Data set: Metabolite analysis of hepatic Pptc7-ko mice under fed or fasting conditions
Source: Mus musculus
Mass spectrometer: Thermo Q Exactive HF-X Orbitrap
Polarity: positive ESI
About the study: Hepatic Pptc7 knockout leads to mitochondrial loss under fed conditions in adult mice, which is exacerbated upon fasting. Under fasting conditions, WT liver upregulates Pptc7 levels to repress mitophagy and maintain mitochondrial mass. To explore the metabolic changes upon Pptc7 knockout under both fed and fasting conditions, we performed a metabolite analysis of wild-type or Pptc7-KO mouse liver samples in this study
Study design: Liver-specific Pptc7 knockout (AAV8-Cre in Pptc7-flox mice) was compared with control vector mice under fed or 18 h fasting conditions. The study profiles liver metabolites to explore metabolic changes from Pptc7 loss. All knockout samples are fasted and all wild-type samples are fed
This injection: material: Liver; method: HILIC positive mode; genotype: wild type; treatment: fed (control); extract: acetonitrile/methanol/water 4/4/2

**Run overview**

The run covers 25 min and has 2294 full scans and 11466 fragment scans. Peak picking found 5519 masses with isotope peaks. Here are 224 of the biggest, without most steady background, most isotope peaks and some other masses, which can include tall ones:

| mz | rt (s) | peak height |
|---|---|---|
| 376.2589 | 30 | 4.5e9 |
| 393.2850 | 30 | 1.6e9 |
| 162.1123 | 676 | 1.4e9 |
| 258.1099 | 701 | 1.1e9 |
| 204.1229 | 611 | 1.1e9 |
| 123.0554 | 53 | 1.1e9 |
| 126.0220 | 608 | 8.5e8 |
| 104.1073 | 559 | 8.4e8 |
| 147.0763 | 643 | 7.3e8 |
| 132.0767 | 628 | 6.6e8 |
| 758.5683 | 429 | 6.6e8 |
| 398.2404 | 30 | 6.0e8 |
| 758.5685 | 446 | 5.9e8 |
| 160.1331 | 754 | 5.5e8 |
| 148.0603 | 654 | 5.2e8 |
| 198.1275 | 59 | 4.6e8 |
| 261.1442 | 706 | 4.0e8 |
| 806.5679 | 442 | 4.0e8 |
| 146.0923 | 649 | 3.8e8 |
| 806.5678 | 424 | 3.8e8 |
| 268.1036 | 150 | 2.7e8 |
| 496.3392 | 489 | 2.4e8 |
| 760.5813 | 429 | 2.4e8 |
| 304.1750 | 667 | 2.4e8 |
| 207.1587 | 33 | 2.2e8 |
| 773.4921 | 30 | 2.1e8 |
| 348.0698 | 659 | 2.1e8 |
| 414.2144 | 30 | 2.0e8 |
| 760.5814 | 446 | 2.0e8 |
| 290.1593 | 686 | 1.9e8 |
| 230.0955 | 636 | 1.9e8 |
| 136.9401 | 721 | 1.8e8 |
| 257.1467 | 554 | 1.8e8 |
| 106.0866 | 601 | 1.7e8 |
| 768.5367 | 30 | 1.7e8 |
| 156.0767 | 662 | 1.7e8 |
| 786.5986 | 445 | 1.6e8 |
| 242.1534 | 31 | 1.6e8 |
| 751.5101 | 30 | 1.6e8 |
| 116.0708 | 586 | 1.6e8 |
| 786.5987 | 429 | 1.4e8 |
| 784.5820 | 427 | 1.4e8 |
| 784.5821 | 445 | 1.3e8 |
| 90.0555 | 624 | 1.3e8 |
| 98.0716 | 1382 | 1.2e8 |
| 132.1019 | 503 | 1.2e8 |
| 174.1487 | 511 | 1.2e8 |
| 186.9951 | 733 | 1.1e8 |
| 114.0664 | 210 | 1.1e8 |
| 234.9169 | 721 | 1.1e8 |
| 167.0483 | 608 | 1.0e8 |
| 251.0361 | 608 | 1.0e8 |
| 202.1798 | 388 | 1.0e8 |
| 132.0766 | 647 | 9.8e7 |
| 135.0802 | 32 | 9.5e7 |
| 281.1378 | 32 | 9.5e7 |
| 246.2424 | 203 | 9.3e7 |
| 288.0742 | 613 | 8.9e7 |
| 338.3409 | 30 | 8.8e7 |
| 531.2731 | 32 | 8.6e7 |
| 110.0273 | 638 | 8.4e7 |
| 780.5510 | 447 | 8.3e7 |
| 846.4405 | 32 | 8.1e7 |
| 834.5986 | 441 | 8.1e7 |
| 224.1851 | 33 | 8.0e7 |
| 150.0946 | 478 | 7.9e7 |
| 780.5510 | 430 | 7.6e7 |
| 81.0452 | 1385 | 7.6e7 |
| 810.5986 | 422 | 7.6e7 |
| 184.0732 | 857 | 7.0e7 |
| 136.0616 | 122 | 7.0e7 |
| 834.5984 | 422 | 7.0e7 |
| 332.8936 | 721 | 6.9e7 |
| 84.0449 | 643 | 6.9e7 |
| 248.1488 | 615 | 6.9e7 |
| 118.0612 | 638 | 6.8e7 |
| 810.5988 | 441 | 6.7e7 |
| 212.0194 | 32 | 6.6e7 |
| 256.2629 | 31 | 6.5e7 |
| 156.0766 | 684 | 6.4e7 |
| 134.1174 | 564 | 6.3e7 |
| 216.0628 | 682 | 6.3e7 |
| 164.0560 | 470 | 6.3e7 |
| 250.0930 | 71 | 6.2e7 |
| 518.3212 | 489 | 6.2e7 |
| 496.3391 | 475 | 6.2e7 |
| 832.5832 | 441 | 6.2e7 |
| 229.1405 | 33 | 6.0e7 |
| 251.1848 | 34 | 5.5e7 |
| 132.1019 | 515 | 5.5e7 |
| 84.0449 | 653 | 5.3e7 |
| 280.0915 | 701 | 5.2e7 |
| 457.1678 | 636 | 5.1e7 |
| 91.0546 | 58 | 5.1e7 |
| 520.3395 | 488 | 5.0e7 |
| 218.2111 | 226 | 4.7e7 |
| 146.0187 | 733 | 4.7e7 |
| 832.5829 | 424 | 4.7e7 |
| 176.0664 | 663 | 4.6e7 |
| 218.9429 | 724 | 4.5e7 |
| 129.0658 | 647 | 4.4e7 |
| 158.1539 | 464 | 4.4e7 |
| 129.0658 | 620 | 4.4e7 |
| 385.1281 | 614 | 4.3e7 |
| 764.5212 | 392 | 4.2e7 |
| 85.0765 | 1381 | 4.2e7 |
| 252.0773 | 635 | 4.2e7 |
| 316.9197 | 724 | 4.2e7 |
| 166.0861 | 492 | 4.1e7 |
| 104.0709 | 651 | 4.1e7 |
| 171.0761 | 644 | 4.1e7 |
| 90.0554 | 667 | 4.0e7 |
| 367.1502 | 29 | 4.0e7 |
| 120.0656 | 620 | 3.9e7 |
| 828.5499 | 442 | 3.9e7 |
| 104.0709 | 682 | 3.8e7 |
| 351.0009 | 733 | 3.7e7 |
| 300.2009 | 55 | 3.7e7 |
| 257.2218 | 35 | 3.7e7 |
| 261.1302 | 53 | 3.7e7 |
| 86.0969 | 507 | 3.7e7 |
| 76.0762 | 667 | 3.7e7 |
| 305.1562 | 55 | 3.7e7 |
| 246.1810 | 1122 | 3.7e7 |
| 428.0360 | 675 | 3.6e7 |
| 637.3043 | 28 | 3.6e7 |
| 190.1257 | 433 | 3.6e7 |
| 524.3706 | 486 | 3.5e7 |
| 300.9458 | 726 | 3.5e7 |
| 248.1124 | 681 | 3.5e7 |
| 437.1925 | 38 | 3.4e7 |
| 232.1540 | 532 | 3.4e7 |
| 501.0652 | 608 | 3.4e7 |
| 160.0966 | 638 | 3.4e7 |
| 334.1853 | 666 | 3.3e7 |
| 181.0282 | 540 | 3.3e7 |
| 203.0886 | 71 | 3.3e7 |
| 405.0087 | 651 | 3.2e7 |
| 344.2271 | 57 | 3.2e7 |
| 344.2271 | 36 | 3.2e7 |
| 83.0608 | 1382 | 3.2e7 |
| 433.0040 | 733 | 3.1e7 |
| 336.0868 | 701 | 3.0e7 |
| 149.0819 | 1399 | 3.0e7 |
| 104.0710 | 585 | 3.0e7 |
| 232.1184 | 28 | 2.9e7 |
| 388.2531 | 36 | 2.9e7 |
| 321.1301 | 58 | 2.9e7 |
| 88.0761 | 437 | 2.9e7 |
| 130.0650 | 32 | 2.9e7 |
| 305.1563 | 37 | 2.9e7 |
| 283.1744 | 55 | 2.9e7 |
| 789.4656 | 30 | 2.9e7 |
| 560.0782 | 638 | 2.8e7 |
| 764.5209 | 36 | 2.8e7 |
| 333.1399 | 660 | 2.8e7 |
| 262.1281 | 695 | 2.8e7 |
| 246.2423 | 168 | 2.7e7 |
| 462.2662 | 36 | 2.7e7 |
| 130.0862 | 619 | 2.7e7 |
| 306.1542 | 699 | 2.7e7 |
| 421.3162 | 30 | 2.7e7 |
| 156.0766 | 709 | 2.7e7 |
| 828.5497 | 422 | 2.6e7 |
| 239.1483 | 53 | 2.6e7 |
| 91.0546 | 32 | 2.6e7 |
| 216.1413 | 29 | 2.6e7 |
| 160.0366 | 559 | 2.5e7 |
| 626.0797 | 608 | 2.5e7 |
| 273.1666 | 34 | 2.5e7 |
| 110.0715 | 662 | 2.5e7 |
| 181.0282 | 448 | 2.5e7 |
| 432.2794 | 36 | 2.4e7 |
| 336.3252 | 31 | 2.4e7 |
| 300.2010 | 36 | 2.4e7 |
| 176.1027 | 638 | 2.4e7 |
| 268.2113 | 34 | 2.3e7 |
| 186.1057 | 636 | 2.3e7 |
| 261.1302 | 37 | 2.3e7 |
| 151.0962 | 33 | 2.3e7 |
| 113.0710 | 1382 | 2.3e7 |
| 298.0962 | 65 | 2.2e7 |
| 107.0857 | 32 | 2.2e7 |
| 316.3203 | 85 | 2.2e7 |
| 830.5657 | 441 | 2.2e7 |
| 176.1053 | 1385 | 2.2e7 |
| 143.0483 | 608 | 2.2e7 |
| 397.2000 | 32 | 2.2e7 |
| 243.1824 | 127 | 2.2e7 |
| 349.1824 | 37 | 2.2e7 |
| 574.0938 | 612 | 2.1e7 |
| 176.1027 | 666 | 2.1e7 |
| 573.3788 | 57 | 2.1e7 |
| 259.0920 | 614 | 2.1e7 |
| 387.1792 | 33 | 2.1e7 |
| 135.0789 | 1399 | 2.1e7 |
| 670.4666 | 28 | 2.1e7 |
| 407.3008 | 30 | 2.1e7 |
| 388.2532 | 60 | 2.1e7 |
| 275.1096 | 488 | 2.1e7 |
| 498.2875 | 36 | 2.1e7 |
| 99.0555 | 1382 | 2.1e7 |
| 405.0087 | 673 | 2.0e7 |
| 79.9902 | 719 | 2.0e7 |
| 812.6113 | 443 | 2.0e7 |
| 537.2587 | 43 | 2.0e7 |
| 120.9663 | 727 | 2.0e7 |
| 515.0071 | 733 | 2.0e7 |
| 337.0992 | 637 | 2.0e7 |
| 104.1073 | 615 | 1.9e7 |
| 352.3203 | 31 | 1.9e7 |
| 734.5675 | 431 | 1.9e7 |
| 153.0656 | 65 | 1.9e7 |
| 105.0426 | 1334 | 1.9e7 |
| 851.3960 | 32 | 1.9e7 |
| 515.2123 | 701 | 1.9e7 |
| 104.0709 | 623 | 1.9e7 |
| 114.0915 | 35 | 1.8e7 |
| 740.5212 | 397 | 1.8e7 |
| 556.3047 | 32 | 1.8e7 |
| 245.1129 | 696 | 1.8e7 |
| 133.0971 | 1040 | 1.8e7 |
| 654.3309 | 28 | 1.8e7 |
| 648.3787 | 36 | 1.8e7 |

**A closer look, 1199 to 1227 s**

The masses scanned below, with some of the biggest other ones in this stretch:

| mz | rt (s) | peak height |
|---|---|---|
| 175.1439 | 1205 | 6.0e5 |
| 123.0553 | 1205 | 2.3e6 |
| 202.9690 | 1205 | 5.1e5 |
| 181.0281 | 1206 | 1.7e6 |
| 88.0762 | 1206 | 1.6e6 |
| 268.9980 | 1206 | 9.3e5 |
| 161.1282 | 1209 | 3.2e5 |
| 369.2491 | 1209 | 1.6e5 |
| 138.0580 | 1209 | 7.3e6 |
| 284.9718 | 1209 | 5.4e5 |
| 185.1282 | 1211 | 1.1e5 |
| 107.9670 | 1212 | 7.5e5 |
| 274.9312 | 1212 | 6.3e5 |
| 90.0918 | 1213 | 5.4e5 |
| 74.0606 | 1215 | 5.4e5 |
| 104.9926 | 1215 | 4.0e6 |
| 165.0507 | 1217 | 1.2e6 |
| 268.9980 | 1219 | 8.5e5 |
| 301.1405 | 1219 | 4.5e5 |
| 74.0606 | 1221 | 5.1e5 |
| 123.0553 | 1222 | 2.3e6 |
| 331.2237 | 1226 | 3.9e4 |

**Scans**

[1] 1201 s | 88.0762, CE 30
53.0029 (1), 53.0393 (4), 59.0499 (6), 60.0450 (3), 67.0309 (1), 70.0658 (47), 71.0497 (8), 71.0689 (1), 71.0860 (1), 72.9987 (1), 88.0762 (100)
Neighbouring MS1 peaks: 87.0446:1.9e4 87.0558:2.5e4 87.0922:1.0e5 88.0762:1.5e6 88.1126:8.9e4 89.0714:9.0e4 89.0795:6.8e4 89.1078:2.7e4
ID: Likely formula C4H9NO ([M+H]+, ion C4H10NO+). Estimated probability 0.87.
Candidates for C4H9NO [M+H]+, with the chance of each: 3-aminobut-3-en-2-ol, C=C(N)C(C)O: 0.12 | 1-aminobut-3-en-1-ol, C=CCC(N)O: 0.04 | 2-methylazetidin-2-ol, CC1(O)CCN1: 0.04 | none of these: 0.80
Assigned peaks: 88.0762 C4H10NO+ precursor | 71.0497 C4H7O+ (loss of NH3) | 70.0658 C4H8N+ (loss of H2O) | 60.0450 C2H6NO+ (loss of C2H4) | 59.0499 C3H7O+ (loss of CH3N) | 53.0393 C4H5+ (loss of H2O + NH3)

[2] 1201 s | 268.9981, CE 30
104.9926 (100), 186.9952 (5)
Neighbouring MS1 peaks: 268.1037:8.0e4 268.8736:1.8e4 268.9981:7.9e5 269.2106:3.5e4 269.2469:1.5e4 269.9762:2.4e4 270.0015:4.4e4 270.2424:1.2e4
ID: Likely salt cluster ion: C6H9O6Na4+. Estimated probability 0.97.

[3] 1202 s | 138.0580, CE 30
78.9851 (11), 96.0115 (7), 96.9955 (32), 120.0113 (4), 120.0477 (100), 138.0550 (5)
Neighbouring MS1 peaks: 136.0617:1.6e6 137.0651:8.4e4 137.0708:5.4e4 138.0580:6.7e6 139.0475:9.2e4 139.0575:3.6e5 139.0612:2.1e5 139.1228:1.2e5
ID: Mass differences fit H2O to 120.0477, C3H9N to 78.9851.

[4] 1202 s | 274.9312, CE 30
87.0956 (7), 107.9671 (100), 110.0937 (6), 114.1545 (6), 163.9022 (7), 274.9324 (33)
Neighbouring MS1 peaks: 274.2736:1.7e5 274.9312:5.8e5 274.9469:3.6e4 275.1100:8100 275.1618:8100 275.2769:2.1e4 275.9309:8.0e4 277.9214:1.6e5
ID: Likely inorganic or metal-containing ion. Estimated probability 0.65.

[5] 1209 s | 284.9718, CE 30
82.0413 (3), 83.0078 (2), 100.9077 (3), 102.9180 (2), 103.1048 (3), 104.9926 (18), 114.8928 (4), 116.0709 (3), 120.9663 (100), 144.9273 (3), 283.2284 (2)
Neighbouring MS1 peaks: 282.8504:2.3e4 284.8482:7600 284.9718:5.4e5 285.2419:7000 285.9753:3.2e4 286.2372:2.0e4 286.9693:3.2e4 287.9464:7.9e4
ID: Likely inorganic or metal-containing ion. Estimated probability 0.80.

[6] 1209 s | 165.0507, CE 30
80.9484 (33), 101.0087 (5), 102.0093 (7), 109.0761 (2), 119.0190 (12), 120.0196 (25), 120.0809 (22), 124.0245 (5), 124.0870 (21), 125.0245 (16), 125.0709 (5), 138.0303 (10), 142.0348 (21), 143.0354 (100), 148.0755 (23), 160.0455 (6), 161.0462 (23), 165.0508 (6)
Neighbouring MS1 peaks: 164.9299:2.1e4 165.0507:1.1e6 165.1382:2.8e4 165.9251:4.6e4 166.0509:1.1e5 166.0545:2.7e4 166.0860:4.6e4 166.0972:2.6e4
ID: Likely magnesium adduct ion: MgC6H9N2O2+. This scan alone may not settle the call. Estimated probability 0.92.

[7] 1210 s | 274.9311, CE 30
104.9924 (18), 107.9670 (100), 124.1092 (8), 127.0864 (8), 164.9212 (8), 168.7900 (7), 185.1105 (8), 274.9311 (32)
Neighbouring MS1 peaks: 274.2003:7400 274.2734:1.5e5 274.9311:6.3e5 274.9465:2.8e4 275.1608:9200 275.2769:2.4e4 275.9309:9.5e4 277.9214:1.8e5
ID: Likely inorganic or metal-containing ion. This scan alone may not settle the call. Estimated probability 0.78.

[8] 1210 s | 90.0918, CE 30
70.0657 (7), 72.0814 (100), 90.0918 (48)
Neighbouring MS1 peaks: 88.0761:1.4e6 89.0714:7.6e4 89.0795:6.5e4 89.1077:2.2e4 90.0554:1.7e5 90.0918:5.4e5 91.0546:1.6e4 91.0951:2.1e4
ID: Likely formula C4H11NO ([M+H]+, ion C4H12NO+). Estimated probability 0.82.
Candidates for C4H11NO [M+H]+, with the chance of each: Dimethylethanolamine, CN(C)CCO: 0.48 | 2-(ethylamino)ethanol, CCNCCO: 0.04 | none of these: 0.48
Assigned peaks: 90.0918 C4H12NO+ precursor | 72.0814 C4H10N+ (loss of H2O)

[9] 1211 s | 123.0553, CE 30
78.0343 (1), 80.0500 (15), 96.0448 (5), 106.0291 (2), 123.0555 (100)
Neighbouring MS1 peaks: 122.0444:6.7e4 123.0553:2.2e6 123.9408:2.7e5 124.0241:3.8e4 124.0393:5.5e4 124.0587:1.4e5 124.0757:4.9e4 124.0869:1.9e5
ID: [M+H]+ of C6H6N2O; best candidate, uncertain: Nicotinamide, NC(=O)c1cccnc1. Estimated probability 0.64. Class: Pyridines and derivatives.
Candidates for C6H6N2O [M+H]+, with the chance of each: Nicotinamide, NC(=O)c1cccnc1: 0.64 | none of these: 0.36
Assigned peaks: 123.0555 C6H7N2O+ precursor | 106.0291 C6H4NO+ (loss of NH3) | 96.0448 C5H6NO+ (loss of HCN) | 80.0500 C5H6N+ (loss of HNCO)

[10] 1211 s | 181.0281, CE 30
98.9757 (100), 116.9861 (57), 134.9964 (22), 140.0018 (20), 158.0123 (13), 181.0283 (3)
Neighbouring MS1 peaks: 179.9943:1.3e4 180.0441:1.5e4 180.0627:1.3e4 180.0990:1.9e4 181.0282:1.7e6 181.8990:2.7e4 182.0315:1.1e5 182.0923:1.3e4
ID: Likely calcium adduct ion: CaC6H9N2O2+. Estimated probability 0.89.

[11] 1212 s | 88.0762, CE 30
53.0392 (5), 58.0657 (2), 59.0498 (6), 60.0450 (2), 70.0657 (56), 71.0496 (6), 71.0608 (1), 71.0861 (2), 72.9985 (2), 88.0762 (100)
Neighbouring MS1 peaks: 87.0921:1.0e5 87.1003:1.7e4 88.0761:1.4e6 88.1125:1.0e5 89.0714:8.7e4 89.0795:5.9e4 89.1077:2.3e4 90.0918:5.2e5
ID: Likely formula C4H9NO ([M+H]+, ion C4H10NO+). Estimated probability 0.87.
Candidates for C4H9NO [M+H]+, with the chance of each: 3-aminobut-3-en-2-ol, C=C(N)C(C)O: 0.12 | 1-aminobut-3-en-1-ol, C=CCC(N)O: 0.04 | 2-methylazetidin-2-ol, CC1(O)CCN1: 0.04 | none of these: 0.80
Assigned peaks: 88.0762 C4H10NO+ precursor | 71.0496 C4H7O+ (loss of NH3) | 70.0657 C4H8N+ (loss of H2O) | 59.0498 C3H7O+ (loss of CH3N) | 53.0392 C4H5+ (loss of H2O + NH3)

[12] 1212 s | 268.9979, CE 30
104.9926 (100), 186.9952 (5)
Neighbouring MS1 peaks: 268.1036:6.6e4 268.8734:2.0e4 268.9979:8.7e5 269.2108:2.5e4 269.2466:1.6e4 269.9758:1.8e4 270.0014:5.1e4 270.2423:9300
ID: Likely salt cluster ion: C6H9O6Na4+. Estimated probability 0.97.

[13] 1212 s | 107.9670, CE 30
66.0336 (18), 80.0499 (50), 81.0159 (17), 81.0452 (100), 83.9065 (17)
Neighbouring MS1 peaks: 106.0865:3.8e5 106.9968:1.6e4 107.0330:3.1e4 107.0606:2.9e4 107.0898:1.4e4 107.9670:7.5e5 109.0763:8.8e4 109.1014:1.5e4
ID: No confident match or formula.

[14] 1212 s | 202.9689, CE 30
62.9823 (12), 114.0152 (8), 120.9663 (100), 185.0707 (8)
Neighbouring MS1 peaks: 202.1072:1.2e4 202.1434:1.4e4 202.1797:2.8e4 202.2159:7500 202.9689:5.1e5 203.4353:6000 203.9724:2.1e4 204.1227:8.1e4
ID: Likely inorganic or metal-containing ion. Estimated probability 0.65.

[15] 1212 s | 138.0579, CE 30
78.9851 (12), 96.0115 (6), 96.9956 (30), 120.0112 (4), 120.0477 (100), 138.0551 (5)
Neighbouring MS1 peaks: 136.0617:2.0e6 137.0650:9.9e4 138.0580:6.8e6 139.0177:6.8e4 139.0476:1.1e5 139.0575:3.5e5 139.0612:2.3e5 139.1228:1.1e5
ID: Mass differences fit H2O to 120.0477, C3H9N to 78.9851.

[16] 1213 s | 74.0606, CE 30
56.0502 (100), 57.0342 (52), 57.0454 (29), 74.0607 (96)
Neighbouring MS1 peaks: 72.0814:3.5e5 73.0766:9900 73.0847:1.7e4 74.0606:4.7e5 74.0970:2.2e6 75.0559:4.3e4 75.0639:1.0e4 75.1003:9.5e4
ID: Ion formula probably C3H8NO+. Estimated probability 0.83. The spectrum may be mixed.
Candidates for C3H7NO [M+H]+, with the chance of each: 2-aminoprop-2-en-1-ol, C=C(N)CO: 0.09 | N-Methylacetamide, CNC(C)=O: 0.08 | Propanamide, CCC(N)=O: 0.07 | Aminoacetone, CC(=O)CN: 0.06 | 3-aminoprop-2-en-1-ol, NC=CCO: 0.06 | none of these: 0.64
Assigned peaks: 74.0607 C3H8NO+ precursor | 57.0342 C3H5O+ (loss of NH3) | 56.0502 C3H6N+ (loss of H2O)

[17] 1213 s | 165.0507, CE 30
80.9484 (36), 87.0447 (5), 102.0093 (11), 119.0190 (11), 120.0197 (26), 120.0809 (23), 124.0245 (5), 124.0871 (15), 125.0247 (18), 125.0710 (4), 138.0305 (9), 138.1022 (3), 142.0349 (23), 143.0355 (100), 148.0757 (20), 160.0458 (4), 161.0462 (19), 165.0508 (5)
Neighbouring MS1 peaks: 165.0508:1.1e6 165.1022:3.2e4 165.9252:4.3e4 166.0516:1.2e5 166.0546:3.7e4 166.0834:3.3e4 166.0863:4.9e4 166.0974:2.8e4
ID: Likely magnesium adduct ion: MgC6H9N2O2+. This scan alone may not settle the call. Estimated probability 0.92.

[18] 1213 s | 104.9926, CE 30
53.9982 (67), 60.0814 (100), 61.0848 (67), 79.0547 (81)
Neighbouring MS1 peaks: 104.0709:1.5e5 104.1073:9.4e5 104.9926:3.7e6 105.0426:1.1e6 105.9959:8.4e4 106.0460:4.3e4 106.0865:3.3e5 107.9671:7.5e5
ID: Ion formula probably CHN2O4+. Possibly formed in the source.

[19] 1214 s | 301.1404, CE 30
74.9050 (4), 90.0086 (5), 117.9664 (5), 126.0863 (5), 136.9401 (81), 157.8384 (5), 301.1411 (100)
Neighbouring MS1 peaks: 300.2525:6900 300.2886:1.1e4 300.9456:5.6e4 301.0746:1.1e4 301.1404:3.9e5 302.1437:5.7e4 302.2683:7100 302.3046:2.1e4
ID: Ion formula probably C16H22NaO4+.

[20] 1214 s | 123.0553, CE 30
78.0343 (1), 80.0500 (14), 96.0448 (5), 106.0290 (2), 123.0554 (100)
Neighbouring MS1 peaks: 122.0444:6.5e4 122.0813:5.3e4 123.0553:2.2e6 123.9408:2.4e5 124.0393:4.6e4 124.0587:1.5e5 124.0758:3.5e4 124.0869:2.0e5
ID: [M+H]+ of C6H6N2O; best candidate, uncertain: Nicotinamide, NC(=O)c1cccnc1. Estimated probability 0.64. Class: Pyridines and derivatives.
Candidates for C6H6N2O [M+H]+, with the chance of each: Nicotinamide, NC(=O)c1cccnc1: 0.64 | none of these: 0.36
Assigned peaks: 123.0554 C6H7N2O+ precursor | 106.0290 C6H4NO+ (loss of NH3) | 96.0448 C5H6NO+ (loss of HCN) | 80.0500 C5H6N+ (loss of HNCO) | 78.0343 C5H4N+ (loss of CH3NO)

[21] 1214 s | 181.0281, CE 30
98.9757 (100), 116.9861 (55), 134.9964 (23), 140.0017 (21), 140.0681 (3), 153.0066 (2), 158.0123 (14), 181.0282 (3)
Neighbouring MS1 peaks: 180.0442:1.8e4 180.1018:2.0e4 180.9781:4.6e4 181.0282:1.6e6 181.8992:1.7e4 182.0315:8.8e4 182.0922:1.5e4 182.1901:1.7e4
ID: Likely calcium adduct ion: CaC6H9N2O2+. Estimated probability 0.89.

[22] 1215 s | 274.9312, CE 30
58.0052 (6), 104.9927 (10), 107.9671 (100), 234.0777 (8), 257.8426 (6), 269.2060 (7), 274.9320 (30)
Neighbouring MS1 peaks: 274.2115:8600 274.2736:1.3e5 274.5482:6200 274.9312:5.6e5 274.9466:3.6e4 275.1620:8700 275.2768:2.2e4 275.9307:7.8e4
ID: Likely inorganic or metal-containing ion. This scan alone may not settle the call. Estimated probability 0.78.

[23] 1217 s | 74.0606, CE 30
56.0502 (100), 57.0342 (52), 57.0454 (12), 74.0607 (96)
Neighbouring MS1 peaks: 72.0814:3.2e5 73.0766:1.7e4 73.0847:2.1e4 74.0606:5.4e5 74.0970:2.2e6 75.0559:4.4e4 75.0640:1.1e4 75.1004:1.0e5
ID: Ion formula probably C3H8NO+. Estimated probability 0.83. The spectrum may be mixed.
Candidates for C3H7NO [M+H]+, with the chance of each: 2-aminoprop-2-en-1-ol, C=C(N)CO: 0.09 | N-Methylacetamide, CNC(C)=O: 0.08 | Propanamide, CCC(N)=O: 0.07 | Aminoacetone, CC(=O)CN: 0.06 | 3-aminoprop-2-en-1-ol, NC=CCO: 0.06 | none of these: 0.64
Assigned peaks: 74.0607 C3H8NO+ precursor | 57.0342 C3H5O+ (loss of NH3) | 56.0502 C3H6N+ (loss of H2O)

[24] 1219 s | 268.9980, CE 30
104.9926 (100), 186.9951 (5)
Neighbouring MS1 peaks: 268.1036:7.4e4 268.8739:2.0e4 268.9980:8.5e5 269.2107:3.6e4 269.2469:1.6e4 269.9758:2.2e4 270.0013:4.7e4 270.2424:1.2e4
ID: Likely salt cluster ion: C6H9O6Na4+. Estimated probability 0.97.

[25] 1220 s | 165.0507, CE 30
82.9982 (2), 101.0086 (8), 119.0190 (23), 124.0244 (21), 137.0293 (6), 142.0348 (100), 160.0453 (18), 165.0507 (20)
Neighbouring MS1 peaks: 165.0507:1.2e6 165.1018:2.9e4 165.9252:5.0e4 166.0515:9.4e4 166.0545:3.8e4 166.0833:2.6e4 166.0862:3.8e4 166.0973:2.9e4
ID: Likely magnesium adduct ion: MgC6H9N2O2+. Estimated probability 0.94.

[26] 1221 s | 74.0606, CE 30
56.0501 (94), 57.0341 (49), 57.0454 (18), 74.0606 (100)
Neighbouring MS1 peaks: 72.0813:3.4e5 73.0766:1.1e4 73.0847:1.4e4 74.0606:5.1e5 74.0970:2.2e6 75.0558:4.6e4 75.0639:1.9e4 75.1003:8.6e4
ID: Ion formula probably C3H8NO+. Estimated probability 0.83. The spectrum may be mixed.
Candidates for C3H7NO [M+H]+, with the chance of each: 2-aminoprop-2-en-1-ol, C=C(N)CO: 0.09 | N-Methylacetamide, CNC(C)=O: 0.08 | Propanamide, CCC(N)=O: 0.07 | Aminoacetone, CC(=O)CN: 0.06 | 3-aminoprop-2-en-1-ol, NC=CCO: 0.06 | none of these: 0.64
Assigned peaks: 74.0606 C3H8NO+ precursor | 57.0341 C3H5O+ (loss of NH3) | 56.0501 C3H6N+ (loss of H2O)

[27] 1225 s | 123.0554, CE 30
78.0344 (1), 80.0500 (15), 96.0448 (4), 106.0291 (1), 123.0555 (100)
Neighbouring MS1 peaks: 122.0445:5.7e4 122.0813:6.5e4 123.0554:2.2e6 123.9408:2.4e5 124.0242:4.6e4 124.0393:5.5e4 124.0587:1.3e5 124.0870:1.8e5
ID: [M+H]+ of C6H6N2O; best candidate, uncertain: Nicotinamide, NC(=O)c1cccnc1. Estimated probability 0.65. Class: Pyridines and derivatives.
Candidates for C6H6N2O [M+H]+, with the chance of each: Nicotinamide, NC(=O)c1cccnc1: 0.65 | none of these: 0.35
Assigned peaks: 123.0555 C6H7N2O+ precursor | 106.0291 C6H4NO+ (loss of NH3) | 96.0448 C5H6NO+ (loss of HCN) | 80.0500 C5H6N+ (loss of HNCO) | 78.0344 C5H4N+ (loss of CH3NO)

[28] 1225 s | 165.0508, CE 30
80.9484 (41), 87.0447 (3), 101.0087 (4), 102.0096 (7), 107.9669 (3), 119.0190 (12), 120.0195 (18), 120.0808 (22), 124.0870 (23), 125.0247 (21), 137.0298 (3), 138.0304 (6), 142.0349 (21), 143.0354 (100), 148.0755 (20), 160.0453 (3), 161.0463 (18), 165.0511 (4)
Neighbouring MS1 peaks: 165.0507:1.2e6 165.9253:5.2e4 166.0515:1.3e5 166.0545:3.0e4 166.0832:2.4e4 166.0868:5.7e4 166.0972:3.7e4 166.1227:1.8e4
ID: Likely magnesium adduct ion: MgC6H9N2O2+. This scan alone may not settle the call. Estimated probability 0.92.

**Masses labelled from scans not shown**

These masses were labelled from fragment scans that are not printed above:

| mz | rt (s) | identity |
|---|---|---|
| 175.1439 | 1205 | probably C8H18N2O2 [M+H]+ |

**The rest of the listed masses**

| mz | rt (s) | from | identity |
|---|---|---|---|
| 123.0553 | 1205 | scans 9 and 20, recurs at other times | tentatively Nicotinamide, C6H6N2O [M+H]+ (perhaps background, or a peak's tail) |
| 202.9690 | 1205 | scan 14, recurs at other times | probably an inorganic or metal-containing ion (perhaps background, or a peak's tail) |
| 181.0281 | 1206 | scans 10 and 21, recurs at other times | probably a calcium adduct ion (perhaps background, or a peak's tail) |
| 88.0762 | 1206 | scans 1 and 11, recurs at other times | probably C4H9NO [M+H]+ (perhaps background, or a peak's tail) |
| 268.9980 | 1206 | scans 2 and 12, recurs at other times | probably a salt cluster ion (perhaps background, or a peak's tail) |
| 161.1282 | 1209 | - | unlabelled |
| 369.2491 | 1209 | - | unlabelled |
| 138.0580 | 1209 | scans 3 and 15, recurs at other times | unlabelled (perhaps background, or a peak's tail) |
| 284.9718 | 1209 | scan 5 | probably an inorganic or metal-containing ion |
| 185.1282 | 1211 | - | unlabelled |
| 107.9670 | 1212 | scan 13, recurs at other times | unlabelled (perhaps background, or a peak's tail) |
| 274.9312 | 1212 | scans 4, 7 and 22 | probably an inorganic or metal-containing ion |
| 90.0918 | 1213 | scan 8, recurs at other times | probably C4H11NO [M+H]+ (perhaps background, or a peak's tail) |
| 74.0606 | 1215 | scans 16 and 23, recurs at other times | tentatively C3H8NO+ (the spectrum may be mixed) (perhaps background, or a peak's tail) |
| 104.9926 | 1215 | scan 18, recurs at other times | tentatively CHN2O4+ (perhaps background, or a peak's tail) |
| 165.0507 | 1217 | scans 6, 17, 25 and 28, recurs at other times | probably a magnesium adduct ion (perhaps background, or a peak's tail) |
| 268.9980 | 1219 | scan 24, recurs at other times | probably a salt cluster ion (perhaps background, or a peak's tail) |
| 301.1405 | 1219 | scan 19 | tentatively C16H22NaO4+ |
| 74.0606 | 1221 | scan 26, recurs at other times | tentatively C3H8NO+ (the spectrum may be mixed) (perhaps background, or a peak's tail) |
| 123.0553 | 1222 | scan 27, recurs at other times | tentatively Nicotinamide, C6H6N2O [M+H]+ (perhaps background, or a peak's tail) |
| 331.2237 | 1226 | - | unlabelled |